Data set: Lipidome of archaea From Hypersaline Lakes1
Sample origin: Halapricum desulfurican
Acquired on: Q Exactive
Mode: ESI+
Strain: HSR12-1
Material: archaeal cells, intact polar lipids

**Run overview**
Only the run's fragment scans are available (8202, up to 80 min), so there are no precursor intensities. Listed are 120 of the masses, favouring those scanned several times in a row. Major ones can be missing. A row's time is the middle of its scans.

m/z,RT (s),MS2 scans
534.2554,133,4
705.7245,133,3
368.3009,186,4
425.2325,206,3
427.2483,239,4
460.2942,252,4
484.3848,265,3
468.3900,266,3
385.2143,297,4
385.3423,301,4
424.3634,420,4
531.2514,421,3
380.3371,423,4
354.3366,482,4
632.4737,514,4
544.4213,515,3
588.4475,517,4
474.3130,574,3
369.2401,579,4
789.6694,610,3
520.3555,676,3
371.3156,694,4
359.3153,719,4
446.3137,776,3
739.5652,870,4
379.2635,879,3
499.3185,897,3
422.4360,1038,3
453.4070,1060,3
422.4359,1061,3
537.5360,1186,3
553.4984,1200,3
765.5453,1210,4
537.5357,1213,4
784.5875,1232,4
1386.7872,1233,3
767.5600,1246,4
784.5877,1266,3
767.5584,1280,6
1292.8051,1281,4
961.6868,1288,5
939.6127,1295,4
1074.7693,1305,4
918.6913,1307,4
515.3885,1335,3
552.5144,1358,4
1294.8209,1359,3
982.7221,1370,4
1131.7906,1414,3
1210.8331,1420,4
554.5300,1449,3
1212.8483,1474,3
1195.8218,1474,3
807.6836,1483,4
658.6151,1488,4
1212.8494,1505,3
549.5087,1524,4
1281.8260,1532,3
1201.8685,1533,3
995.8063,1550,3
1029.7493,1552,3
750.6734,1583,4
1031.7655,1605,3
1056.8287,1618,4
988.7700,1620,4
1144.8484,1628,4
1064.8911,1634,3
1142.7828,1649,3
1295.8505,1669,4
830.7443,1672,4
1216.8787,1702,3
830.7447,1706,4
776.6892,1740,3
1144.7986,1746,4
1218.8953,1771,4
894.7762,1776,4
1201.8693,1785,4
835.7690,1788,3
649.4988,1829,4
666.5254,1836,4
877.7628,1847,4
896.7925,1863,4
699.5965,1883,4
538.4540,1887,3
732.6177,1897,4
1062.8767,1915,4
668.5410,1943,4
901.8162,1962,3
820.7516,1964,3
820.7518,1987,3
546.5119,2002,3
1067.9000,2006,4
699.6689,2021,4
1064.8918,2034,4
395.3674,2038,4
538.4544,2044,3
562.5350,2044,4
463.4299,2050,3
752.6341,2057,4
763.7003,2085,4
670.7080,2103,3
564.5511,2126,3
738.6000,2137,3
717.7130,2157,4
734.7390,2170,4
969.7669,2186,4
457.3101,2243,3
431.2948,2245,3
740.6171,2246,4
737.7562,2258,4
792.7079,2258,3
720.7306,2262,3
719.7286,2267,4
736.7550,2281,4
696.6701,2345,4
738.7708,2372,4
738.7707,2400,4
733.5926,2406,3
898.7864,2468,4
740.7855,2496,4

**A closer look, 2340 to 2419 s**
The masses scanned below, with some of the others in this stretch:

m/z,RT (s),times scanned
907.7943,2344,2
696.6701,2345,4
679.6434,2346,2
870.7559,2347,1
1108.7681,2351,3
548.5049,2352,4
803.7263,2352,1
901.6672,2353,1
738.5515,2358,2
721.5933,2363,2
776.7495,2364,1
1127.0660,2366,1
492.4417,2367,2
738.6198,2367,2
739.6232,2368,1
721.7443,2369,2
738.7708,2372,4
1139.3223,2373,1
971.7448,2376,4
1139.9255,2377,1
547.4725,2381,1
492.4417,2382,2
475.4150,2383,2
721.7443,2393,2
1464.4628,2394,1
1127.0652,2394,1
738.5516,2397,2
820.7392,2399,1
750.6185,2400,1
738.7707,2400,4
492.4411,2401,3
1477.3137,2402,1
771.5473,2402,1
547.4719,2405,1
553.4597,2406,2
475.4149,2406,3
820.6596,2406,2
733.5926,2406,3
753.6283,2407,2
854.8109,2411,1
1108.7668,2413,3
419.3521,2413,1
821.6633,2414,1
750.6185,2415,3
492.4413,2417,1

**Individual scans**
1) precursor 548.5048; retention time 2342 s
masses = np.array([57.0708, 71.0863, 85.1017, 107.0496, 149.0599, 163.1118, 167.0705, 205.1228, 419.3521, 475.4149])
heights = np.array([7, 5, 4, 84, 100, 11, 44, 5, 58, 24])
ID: Likely Irganox 1076, CCCCCCCCCCCCCCCCCCOC(=O)CCc1cc(C(C)(C)C)c(O)c(C(C)(C)C)c1 or a close isomer (C35H62O3, [M+NH4]+). Class: Fatty Acyls.
Annotated peaks:
- 57.0708 C4H9+
- 71.0863 C5H11+
- 85.1017 C6H13+
- 107.0496 C7H7O+
- 149.0599 C9H9O2+
- 163.1118 C11H15O+
- 167.0705 C9H11O3+
- 205.1228 C13H17O2+

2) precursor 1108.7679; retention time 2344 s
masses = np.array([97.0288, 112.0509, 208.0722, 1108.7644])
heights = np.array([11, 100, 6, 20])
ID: Low-mass fragments fit 112.0509 C4H6N3O+, 97.0288 C5H5O2+. Formula: undetermined. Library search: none.

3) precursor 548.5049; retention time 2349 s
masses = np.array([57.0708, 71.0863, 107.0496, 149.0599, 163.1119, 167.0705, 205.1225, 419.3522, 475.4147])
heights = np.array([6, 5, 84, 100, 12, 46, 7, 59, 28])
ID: Likely Irganox 1076, CCCCCCCCCCCCCCCCCCOC(=O)CCc1cc(C(C)(C)C)c(O)c(C(C)(C)C)c1 or a close isomer (C35H62O3, [M+NH4]+). Class: Fatty Acyls.
Annotated peaks:
- 57.0708 C4H9+
- 71.0863 C5H11+
- 107.0496 C7H7O+
- 149.0599 C9H9O2+
- 163.1119 C11H15O+
- 167.0705 C9H11O3+
- 205.1225 C13H17O2+

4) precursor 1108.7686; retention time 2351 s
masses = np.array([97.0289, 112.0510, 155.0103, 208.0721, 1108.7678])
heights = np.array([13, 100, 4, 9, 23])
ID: Low-mass fragments fit 112.0510 C4H6N3O+, 97.0289 C5H5O2+. Formula: undetermined. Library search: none.

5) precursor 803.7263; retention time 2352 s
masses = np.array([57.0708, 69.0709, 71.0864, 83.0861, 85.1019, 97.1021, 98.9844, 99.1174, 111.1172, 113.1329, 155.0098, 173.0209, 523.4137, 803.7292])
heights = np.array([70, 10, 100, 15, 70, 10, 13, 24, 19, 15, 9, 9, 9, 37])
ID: Ion formula probably C48H100O6P+.
Annotated peaks:
- 57.0708 C4H9+
- 69.0709 C5H9+
- 71.0864 C5H11+
- 83.0861 C6H11+
- 85.1019 C6H13+
- 97.1021 C7H13+
- 98.9844 H4O4P+
- 99.1174 C7H15+
- 111.1172 C8H15+
- 113.1329 C8H17+
- 173.0209 C3H10O6P+
- 523.4137 C28H60O6P+
- 803.7292 C48H100O6P+ (precursor)

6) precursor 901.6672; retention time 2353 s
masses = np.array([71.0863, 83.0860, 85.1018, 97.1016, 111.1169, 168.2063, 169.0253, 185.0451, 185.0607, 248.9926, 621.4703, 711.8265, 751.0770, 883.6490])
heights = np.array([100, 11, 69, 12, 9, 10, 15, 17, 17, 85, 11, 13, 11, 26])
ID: Ion C47H99O11P2+, likely [M+H]+ of C47H98O11P2; structure open. A better scan would help confirm this.
Ranked candidates for C47H98O11P2 [M+H]+:
- PGP-Me, COP(=O)(O)OCC(O)COP(=O)(O)OCC(COCCC(C)CCCC(C)CCCC(C)CCCC(C)C)OCCC(C)CCCC(C)CCCC(C)CCCC(C)C, p=0.38
- not listed, p=0.62
Annotated peaks:
- 71.0863 C5H11+
- 83.0860 C6H11+
- 85.1018 C6H13+
- 97.1016 C7H13+
- 111.1169 C8H15+
- 185.0451 C8H9O5+
- 185.0607 C12H9O2+
- 248.9926 C4H11O8P2+

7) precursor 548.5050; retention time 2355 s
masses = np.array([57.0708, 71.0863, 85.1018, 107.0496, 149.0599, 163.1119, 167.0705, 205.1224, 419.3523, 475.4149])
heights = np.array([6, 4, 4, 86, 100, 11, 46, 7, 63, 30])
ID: Likely Irganox 1076, CCCCCCCCCCCCCCCCCCOC(=O)CCc1cc(C(C)(C)C)c(O)c(C(C)(C)C)c1 or a close isomer (C35H62O3, [M+NH4]+). Class: Fatty Acyls.
Annotated peaks:
- 57.0708 C4H9+
- 71.0863 C5H11+
- 85.1018 C6H13+
- 107.0496 C7H7O+
- 149.0599 C9H9O2+
- 163.1119 C11H15O+
- 167.0705 C9H11O3+
- 205.1224 C13H17O2+

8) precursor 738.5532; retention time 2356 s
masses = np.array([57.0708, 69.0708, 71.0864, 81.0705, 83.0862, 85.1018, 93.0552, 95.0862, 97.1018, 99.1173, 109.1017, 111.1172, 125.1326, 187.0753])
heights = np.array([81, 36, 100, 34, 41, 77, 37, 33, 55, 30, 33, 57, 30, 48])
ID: Low-mass fragments fit 125.1326 C9H17+, 111.1172 C8H15+, 109.1017 C8H13+, 99.1173 C7H15+, 97.1018 C7H13+, 95.0862 C7H11+, 93.0552 C3H9O3+, 85.1018 C6H13+, 83.0862 C6H11+, 81.0705 C6H9+. Formula: undetermined. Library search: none.

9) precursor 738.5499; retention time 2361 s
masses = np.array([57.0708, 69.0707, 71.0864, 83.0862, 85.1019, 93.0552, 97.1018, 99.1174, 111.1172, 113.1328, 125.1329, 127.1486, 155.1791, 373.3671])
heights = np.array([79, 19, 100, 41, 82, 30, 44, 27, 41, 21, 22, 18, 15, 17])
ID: Low-mass fragments fit 127.1486 C9H19+, 125.1329 C9H17+, 113.1328 C8H17+, 111.1172 C8H15+, 99.1174 C7H15+, 97.1018 C7H13+, 93.0552 C3H9O3+, 85.1019 C6H13+, 83.0862 C6H11+. Formula: undetermined. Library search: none.

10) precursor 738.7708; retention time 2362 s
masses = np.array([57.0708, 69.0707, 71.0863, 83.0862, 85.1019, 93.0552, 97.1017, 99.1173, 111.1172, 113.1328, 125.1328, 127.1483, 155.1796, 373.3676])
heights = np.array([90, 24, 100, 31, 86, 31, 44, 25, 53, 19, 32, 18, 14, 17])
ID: Low-mass fragments fit 127.1483 C9H19+, 125.1328 C9H17+, 113.1328 C8H17+, 111.1172 C8H15+, 99.1173 C7H15+, 97.1017 C7H13+, 93.0552 C3H9O3+, 85.1019 C6H13+, 83.0862 C6H11+, 71.0863 C5H11+. Formula: undetermined. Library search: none.

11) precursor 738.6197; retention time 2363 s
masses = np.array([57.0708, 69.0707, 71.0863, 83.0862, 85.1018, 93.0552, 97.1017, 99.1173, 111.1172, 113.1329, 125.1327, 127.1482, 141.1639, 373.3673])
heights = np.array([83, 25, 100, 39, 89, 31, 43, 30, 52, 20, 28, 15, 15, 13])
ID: Low-mass fragments fit 127.1482 C9H19+, 125.1327 C9H17+, 113.1329 C8H17+, 111.1172 C8H15+, 99.1173 C7H15+, 97.1017 C7H13+, 93.0552 C3H9O3+, 85.1018 C6H13+, 83.0862 C6H11+, 71.0863 C5H11+, 69.0707 C5H9+. Formula: undetermined. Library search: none.

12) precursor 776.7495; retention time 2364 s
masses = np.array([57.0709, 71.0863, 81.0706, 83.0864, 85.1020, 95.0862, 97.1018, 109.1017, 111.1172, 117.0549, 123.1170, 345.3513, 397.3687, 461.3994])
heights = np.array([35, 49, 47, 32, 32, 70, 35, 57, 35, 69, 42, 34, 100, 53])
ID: Low-mass fragments fit 123.1170 C9H15+, 117.0549 C5H9O3+, 111.1172 C8H15+, 109.1017 C8H13+, 97.1018 C7H13+, 95.0862 C7H11+, 85.1020 C6H13+, 83.0864 C6H11+, 81.0706 C6H9+, 71.0863 C5H11+. Formula: undetermined. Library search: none.

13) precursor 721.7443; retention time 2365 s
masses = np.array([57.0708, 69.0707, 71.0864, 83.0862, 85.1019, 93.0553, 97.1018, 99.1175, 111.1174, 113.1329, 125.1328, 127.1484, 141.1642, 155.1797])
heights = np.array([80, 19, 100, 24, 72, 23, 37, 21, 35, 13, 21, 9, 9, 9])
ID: Low-mass fragments fit 155.1797 C11H23+, 141.1642 C10H21+, 127.1484 C9H19+, 125.1328 C9H17+, 113.1329 C8H17+, 111.1174 C8H15+, 99.1175 C7H15+, 97.1018 C7H13+, 93.0553 C3H9O3+, 85.1019 C6H13+, 83.0862 C6H11+. Formula: undetermined. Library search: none.

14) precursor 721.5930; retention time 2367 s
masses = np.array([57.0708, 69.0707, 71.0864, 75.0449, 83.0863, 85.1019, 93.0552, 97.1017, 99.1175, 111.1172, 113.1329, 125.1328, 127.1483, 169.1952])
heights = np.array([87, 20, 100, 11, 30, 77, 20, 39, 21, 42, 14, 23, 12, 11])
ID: Low-mass fragments fit 127.1483 C9H19+, 125.1328 C9H17+, 113.1329 C8H17+, 111.1172 C8H15+, 99.1175 C7H15+, 97.1017 C7H13+, 93.0552 C3H9O3+, 85.1019 C6H13+, 83.0863 C6H11+, 75.0449 C3H7O2+. Formula: undetermined. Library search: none.

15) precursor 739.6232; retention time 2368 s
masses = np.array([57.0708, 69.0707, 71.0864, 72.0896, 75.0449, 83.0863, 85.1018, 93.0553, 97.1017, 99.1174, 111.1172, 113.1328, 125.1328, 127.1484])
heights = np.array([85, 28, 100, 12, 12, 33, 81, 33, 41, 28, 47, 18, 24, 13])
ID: Low-mass fragments fit 127.1484 C9H19+, 125.1328 C9H17+, 113.1328 C8H17+, 111.1172 C8H15+, 99.1174 C7H15+, 97.1017 C7H13+, 93.0553 C3H9O3+, 85.1018 C6H13+, 83.0863 C6H11+, 75.0449 C3H7O2+, 71.0864 C5H11+. Formula: undetermined. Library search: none.

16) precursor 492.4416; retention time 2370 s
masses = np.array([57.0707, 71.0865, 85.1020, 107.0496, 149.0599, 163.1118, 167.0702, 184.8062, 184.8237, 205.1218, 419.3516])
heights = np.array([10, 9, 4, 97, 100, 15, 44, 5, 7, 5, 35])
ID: Ion C31H58NO3+, likely [M+NH4]+ of C31H54O3; structure open. Class: Fatty Acyls.
Ranked candidates for C31H54O3 [M+NH4]+:
- octadecyl 3-(3-tert-butyl-4-hydroxyphenyl)propanoate, CCCCCCCCCCCCCCCCCCOC(=O)CCc1ccc(O)c(C(C)(C)C)c1, p=0.62
- tetradecyl 3-(3,5-ditert-butyl-4-hydroxyphenyl)propanoate, CCCCCCCCCCCCCCOC(=O)CCc1cc(C(C)(C)C)c(O)c(C(C)(C)C)c1, p=0.04
- not listed, p=0.34
Annotated peaks:
- 57.0707 C4H9+
- 71.0865 C5H11+
- 85.1020 C6H13+
- 107.0496 C7H7O+
- 149.0599 C9H9O2+
- 163.1118 C11H15O+
- 167.0702 C9H11O3+

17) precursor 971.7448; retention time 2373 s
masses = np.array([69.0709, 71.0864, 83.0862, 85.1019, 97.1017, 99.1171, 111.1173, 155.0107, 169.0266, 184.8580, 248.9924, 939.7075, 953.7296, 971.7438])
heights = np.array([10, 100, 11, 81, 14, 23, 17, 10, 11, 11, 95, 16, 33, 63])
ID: Low-mass fragments fit 111.1173 C8H15+, 99.1171 C7H15+, 97.1017 C7H13+, 85.1019 C6H13+, 83.0862 C6H11+. Formula: undetermined. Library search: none.

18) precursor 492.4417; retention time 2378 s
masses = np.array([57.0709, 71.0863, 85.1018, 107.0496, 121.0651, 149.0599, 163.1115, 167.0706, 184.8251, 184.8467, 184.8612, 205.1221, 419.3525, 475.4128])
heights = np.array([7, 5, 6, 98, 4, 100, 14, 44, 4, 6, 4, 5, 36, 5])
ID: Ion C31H58NO3+, likely [M+NH4]+ of C31H54O3; structure open. Class: Fatty Acyls.
Ranked candidates for C31H54O3 [M+NH4]+:
- octadecyl 3-(3-tert-butyl-4-hydroxyphenyl)propanoate, CCCCCCCCCCCCCCCCCCOC(=O)CCc1ccc(O)c(C(C)(C)C)c1, p=0.62
- tetradecyl 3-(3,5-ditert-butyl-4-hydroxyphenyl)propanoate, CCCCCCCCCCCCCCOC(=O)CCc1cc(C(C)(C)C)c(O)c(C(C)(C)C)c1, p=0.04
- not listed, p=0.34
Annotated peaks:
- 57.0709 C4H9+
- 71.0863 C5H11+
- 85.1018 C6H13+
- 107.0496 C7H7O+
- 121.0651 C8H9O+
- 149.0599 C9H9O2+
- 167.0706 C9H11O3+

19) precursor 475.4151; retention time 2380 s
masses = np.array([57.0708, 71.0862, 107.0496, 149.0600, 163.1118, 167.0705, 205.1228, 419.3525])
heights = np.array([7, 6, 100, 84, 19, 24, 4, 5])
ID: The ion is C31H55O3+. Class: Fatty Acyls. Possibly formed in the source.
Annotated peaks:
- 57.0708 C4H9+
- 71.0862 C5H11+
- 107.0496 C7H7O+
- 149.0600 C9H9O2+
- 163.1118 C11H15O+
- 167.0705 C9H11O3+
- 205.1228 C13H17O2+

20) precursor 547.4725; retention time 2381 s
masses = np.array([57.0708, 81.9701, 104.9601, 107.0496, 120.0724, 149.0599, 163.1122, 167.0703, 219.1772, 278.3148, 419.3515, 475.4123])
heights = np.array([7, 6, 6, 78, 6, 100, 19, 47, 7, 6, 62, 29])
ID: The ion is C35H63O4+. Class: Fatty Acyls.
Annotated peaks:
- 57.0708 C4H9+
- 107.0496 C7H7O+
- 149.0599 C9H9O2+
- 163.1122 C11H15O+
- 167.0703 C9H11O3+

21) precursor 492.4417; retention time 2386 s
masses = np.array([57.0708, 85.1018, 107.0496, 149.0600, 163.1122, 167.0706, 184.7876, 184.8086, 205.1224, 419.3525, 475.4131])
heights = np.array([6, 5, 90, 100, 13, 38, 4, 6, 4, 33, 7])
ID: Ion C31H58NO3+, likely [M+NH4]+ of C31H54O3; structure open. Class: Fatty Acyls.
Ranked candidates for C31H54O3 [M+NH4]+:
- octadecyl 3-(3-tert-butyl-4-hydroxyphenyl)propanoate, CCCCCCCCCCCCCCCCCCOC(=O)CCc1ccc(O)c(C(C)(C)C)c1, p=0.62
- tetradecyl 3-(3,5-ditert-butyl-4-hydroxyphenyl)propanoate, CCCCCCCCCCCCCCOC(=O)CCc1cc(C(C)(C)C)c(O)c(C(C)(C)C)c1, p=0.04
- not listed, p=0.34
Annotated peaks:
- 57.0708 C4H9+
- 85.1018 C6H13+
- 107.0496 C7H7O+
- 149.0600 C9H9O2+
- 163.1122 C11H15O+
- 167.0706 C9H11O3+
- 205.1224 C13H17O2+

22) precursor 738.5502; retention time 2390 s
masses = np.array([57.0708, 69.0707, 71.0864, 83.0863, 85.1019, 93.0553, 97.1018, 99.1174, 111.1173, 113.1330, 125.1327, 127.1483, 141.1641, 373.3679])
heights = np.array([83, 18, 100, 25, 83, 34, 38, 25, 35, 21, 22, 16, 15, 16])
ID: Low-mass fragments fit 141.1641 C10H21+, 127.1483 C9H19+, 125.1327 C9H17+, 113.1330 C8H17+, 111.1173 C8H15+, 99.1174 C7H15+, 97.1018 C7H13+, 93.0553 C3H9O3+, 85.1019 C6H13+, 83.0863 C6H11+. Formula: undetermined. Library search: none.

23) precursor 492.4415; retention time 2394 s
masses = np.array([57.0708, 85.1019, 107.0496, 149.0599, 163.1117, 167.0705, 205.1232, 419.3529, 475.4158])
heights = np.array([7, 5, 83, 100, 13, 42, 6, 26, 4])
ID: Ion C31H58NO3+, likely [M+NH4]+ of C31H54O3; structure open. Class: Fatty Acyls.
Ranked candidates for C31H54O3 [M+NH4]+:
- octadecyl 3-(3-tert-butyl-4-hydroxyphenyl)propanoate, CCCCCCCCCCCCCCCCCCOC(=O)CCc1ccc(O)c(C(C)(C)C)c1, p=0.62
- tetradecyl 3-(3,5-ditert-butyl-4-hydroxyphenyl)propanoate, CCCCCCCCCCCCCCOC(=O)CCc1cc(C(C)(C)C)c(O)c(C(C)(C)C)c1, p=0.04
- not listed, p=0.34
Annotated peaks:
- 57.0708 C4H9+
- 85.1019 C6H13+
- 107.0496 C7H7O+
- 149.0599 C9H9O2+
- 163.1117 C11H15O+
- 167.0705 C9H11O3+
- 205.1232 C13H17O2+
- 419.3529 C27H47O3+ (C4H11N lost)
- 475.4158 C31H55O3+ (NH3 lost)

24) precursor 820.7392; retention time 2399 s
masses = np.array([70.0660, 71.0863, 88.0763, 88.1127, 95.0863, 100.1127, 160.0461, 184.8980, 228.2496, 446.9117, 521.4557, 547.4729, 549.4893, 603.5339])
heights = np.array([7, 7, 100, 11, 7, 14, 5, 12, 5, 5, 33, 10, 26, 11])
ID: The ion is C51H98NO6+. Class: Glycerolipids.
Annotated peaks:
- 71.0863 C5H11+
- 95.0863 C7H11+
- 549.4893 C35H65O4+

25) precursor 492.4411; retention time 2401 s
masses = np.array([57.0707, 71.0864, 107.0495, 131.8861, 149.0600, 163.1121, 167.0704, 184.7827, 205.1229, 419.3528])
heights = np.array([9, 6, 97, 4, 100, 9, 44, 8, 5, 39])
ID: Ion C31H58NO3+, likely [M+NH4]+ of C31H54O3; structure open. Class: Fatty Acyls.
Ranked candidates for C31H54O3 [M+NH4]+:
- octadecyl 3-(3-tert-butyl-4-hydroxyphenyl)propanoate, CCCCCCCCCCCCCCCCCCOC(=O)CCc1ccc(O)c(C(C)(C)C)c1, p=0.62
- tetradecyl 3-(3,5-ditert-butyl-4-hydroxyphenyl)propanoate, CCCCCCCCCCCCCCOC(=O)CCc1cc(C(C)(C)C)c(O)c(C(C)(C)C)c1, p=0.04
- not listed, p=0.34
Annotated peaks:
- 57.0707 C4H9+
- 71.0864 C5H11+
- 107.0495 C7H7O+
- 149.0600 C9H9O2+
- 163.1121 C11H15O+
- 167.0704 C9H11O3+
- 205.1229 C13H17O2+
- 419.3528 C27H47O3+ (C4H11N lost)

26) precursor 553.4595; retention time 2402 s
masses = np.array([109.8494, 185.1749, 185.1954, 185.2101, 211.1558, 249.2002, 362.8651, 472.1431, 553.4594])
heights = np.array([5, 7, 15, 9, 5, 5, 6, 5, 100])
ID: The ion is C35H62NaO3+. This ion alone may not settle the call.

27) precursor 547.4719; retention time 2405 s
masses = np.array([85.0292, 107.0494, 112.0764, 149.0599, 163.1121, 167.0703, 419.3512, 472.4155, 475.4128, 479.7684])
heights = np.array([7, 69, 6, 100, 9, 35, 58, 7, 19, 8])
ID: The ion is C35H63O4+. Class: Fatty Acyls.
Annotated peaks:
- 85.0292 C4H5O2+
- 107.0494 C7H7O+
- 149.0599 C9H9O2+
- 163.1121 C11H15O+
- 167.0703 C9H11O3+

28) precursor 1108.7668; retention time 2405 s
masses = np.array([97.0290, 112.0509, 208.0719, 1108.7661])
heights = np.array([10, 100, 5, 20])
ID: Low-mass fragments fit 112.0509 C4H6N3O+, 97.0290 C5H5O2+. Formula: undetermined. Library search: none.

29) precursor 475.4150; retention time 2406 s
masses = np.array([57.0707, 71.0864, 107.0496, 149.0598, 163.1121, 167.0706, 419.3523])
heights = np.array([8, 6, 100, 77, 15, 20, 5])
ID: The ion is C31H55O3+. Class: Fatty Acyls. Possibly formed in the source.
Annotated peaks:
- 57.0707 C4H9+
- 71.0864 C5H11+
- 107.0496 C7H7O+
- 149.0598 C9H9O2+
- 163.1121 C11H15O+
- 167.0706 C9H11O3+

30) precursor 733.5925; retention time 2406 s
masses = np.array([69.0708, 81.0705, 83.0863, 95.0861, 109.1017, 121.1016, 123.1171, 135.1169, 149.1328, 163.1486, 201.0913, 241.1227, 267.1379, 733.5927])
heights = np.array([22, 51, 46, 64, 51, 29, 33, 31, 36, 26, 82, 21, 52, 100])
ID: Ion C52H77O2+, likely [M+H]+ of C52H76O2; structure open. Class: Prenol lipids.
Annotated peaks:
- 69.0708 C5H9+
- 81.0705 C6H9+
- 83.0863 C6H11+
- 95.0861 C7H11+
- 109.1017 C8H13+
- 121.1016 C9H13+
- 123.1171 C9H15+
- 135.1169 C10H15+
- 149.1328 C11H17+
- 163.1486 C12H19+
- 201.0913 C13H13O2+
- 241.1227 C16H17O2+
- 733.5927 C52H77O2+ (precursor)

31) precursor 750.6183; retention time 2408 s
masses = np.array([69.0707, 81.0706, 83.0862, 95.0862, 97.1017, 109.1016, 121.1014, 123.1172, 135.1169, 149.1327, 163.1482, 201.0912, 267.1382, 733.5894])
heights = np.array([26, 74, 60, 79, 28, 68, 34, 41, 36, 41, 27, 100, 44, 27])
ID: Ion C52H80NO2+, likely [M+NH4]+ of C52H76O2; structure open. Class: Prenol lipids.
Ranked candidates for C52H76O2 [M+NH4]+:
- Methylmenaquinone MMK-8(VIII-H2), CC(=CCCC(C)=CCCC(C)=CCCC(C)=CCC1=C(C)C(=O)c2c(C)cccc2C1=O)CCC=C(C)CCC=C(C)CCC=C(C)CCCC(C)C, p=0.11
- not listed, p=0.89
Annotated peaks:
- 69.0707 C5H9+
- 81.0706 C6H9+
- 83.0862 C6H11+
- 95.0862 C7H11+
- 97.1017 C7H13+
- 109.1016 C8H13+
- 121.1014 C9H13+
- 123.1172 C9H15+
- 135.1169 C10H15+
- 149.1327 C11H17+
- 163.1482 C12H19+
- 201.0912 C13H13O2+

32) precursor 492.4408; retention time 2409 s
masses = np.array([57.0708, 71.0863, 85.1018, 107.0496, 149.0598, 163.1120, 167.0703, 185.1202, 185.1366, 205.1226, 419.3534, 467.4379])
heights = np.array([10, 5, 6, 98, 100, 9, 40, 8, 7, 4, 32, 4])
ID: Ion C31H58NO3+, likely [M+NH4]+ of C31H54O3; structure open. Class: Fatty Acyls.
Ranked candidates for C31H54O3 [M+NH4]+:
- octadecyl 3-(3-tert-butyl-4-hydroxyphenyl)propanoate, CCCCCCCCCCCCCCCCCCOC(=O)CCc1ccc(O)c(C(C)(C)C)c1, p=0.62
- tetradecyl 3-(3,5-ditert-butyl-4-hydroxyphenyl)propanoate, CCCCCCCCCCCCCCOC(=O)CCc1cc(C(C)(C)C)c(O)c(C(C)(C)C)c1, p=0.04
- not listed, p=0.34
Annotated peaks:
- 57.0708 C4H9+
- 71.0863 C5H11+
- 85.1018 C6H13+
- 107.0496 C7H7O+
- 149.0598 C9H9O2+
- 163.1120 C11H15O+
- 167.0703 C9H11O3+
- 205.1226 C13H17O2+
- 419.3534 C27H47O3+ (C4H11N lost)

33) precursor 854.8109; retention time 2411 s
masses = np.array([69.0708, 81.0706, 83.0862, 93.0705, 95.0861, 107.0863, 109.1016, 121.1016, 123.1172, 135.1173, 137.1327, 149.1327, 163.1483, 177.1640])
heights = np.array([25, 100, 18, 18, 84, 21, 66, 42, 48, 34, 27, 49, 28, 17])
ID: Low-mass fragments fit 149.1327 C11H17+, 137.1327 C10H17+, 135.1173 C10H15+, 123.1172 C9H15+, 121.1016 C9H13+, 109.1016 C8H13+, 107.0863 C8H11+, 95.0861 C7H11+, 93.0705 C7H9+, 83.0862 C6H11+, 81.0706 C6H9+. Formula: undetermined. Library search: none.

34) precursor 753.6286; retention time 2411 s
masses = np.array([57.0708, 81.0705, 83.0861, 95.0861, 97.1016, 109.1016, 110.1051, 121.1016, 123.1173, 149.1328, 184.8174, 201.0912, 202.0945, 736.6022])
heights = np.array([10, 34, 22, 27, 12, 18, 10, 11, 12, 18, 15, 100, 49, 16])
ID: Low-mass fragments fit 149.1328 C11H17+, 123.1173 C9H15+, 121.1016 C9H13+, 109.1016 C8H13+, 97.1016 C7H13+, 95.0861 C7H11+, 83.0861 C6H11+, 81.0705 C6H9+. Formula: undetermined. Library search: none.

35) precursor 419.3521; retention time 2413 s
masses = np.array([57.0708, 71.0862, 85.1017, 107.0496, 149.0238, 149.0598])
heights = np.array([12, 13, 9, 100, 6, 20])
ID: Ion C27H47O3+, likely [M+H]+ of C27H46O3; structure open. Class: Fatty Acyls.
Ranked candidates for C27H46O3 [M+H]+:
- octadecyl 3-(4-hydroxyphenyl)propanoate, CCCCCCCCCCCCCCCCCCOC(=O)CCc1ccc(O)cc1, p=0.29
- not listed, p=0.71
Annotated peaks:
- 57.0708 C4H9+
- 71.0862 C5H11+
- 85.1017 C6H13+
- 107.0496 C7H7O+
- 149.0598 C9H9O2+

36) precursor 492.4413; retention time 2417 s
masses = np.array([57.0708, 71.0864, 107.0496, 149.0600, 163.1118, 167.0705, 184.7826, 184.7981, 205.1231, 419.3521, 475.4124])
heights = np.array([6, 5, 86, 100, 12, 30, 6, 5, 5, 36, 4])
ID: Ion C31H58NO3+, likely [M+NH4]+ of C31H54O3; structure open. Class: Fatty Acyls.
Ranked candidates for C31H54O3 [M+NH4]+:
- octadecyl 3-(3-tert-butyl-4-hydroxyphenyl)propanoate, CCCCCCCCCCCCCCCCCCOC(=O)CCc1ccc(O)c(C(C)(C)C)c1, p=0.62
- tetradecyl 3-(3,5-ditert-butyl-4-hydroxyphenyl)propanoate, CCCCCCCCCCCCCCOC(=O)CCc1cc(C(C)(C)C)c(O)c(C(C)(C)C)c1, p=0.04
- not listed, p=0.34
Annotated peaks:
- 57.0708 C4H9+
- 71.0864 C5H11+
- 107.0496 C7H7O+
- 149.0600 C9H9O2+
- 163.1118 C11H15O+
- 167.0705 C9H11O3+
- 205.1231 C13H17O2+

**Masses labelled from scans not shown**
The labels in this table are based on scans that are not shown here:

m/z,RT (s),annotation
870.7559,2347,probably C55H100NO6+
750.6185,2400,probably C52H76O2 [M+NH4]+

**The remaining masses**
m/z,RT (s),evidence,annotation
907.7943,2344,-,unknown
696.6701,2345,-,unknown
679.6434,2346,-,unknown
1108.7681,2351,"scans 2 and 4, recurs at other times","unknown (perhaps background, or a peak's tail)"
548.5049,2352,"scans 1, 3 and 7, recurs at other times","likely Irganox 1076 or an isomer, C35H62O3 [M+NH4]+, usually a lab contaminant (perhaps background, or a peak's tail)"
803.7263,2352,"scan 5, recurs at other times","tentatively C48H100O6P+ (perhaps background, or a peak's tail)"
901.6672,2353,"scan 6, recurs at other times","probably C47H98O11P2 [M+H]+ (perhaps background, or a peak's tail)"
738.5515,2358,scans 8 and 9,unknown
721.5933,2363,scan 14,unknown
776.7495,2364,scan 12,unknown
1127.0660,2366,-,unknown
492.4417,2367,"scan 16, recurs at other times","probably C31H54O3 [M+NH4]+ (perhaps background, or a peak's tail)"
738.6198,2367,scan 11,unknown
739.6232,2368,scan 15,unknown
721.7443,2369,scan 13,unknown
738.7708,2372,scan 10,unknown
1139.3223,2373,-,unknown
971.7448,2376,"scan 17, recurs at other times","unknown (perhaps background, or a peak's tail)"
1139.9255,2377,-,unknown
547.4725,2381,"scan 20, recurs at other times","C35H63O4+ (perhaps background, or a peak's tail)"
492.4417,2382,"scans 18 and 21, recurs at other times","probably C31H54O3 [M+NH4]+ (perhaps background, or a peak's tail)"
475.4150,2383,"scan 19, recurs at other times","C31H55O3+ (perhaps background, or a peak's tail)"
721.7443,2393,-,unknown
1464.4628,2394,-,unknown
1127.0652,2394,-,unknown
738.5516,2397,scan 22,unknown
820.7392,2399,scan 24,C51H98NO6+
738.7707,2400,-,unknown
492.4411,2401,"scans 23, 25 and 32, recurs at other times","probably C31H54O3 [M+NH4]+ (perhaps background, or a peak's tail)"
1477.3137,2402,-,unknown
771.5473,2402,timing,probably [M+K]+ of the molecule that gives 733.5926 (C52H76O2)
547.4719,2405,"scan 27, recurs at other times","C35H63O4+ (perhaps background, or a peak's tail)"
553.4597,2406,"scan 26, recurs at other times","probably C35H62NaO3+ (perhaps background, or a peak's tail)"
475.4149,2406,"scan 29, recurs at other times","C31H55O3+ (perhaps background, or a peak's tail)"
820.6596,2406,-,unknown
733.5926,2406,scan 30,probably C52H76O2 [M+H]+
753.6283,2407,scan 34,unknown
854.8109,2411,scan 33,unknown
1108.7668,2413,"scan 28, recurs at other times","unknown (perhaps background, or a peak's tail)"
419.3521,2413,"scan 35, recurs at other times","probably C27H46O3 [M+H]+ (perhaps background, or a peak's tail)"
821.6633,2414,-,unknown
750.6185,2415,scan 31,probably C52H76O2 [M+NH4]+
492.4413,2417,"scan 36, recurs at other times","probably C31H54O3 [M+NH4]+ (perhaps background, or a peak's tail)"

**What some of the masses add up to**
- At 2406 s, 2 masses probably come from one molecule, C52H76O2: 733.5926 [M+H]+ and 771.5473 [M+K]+.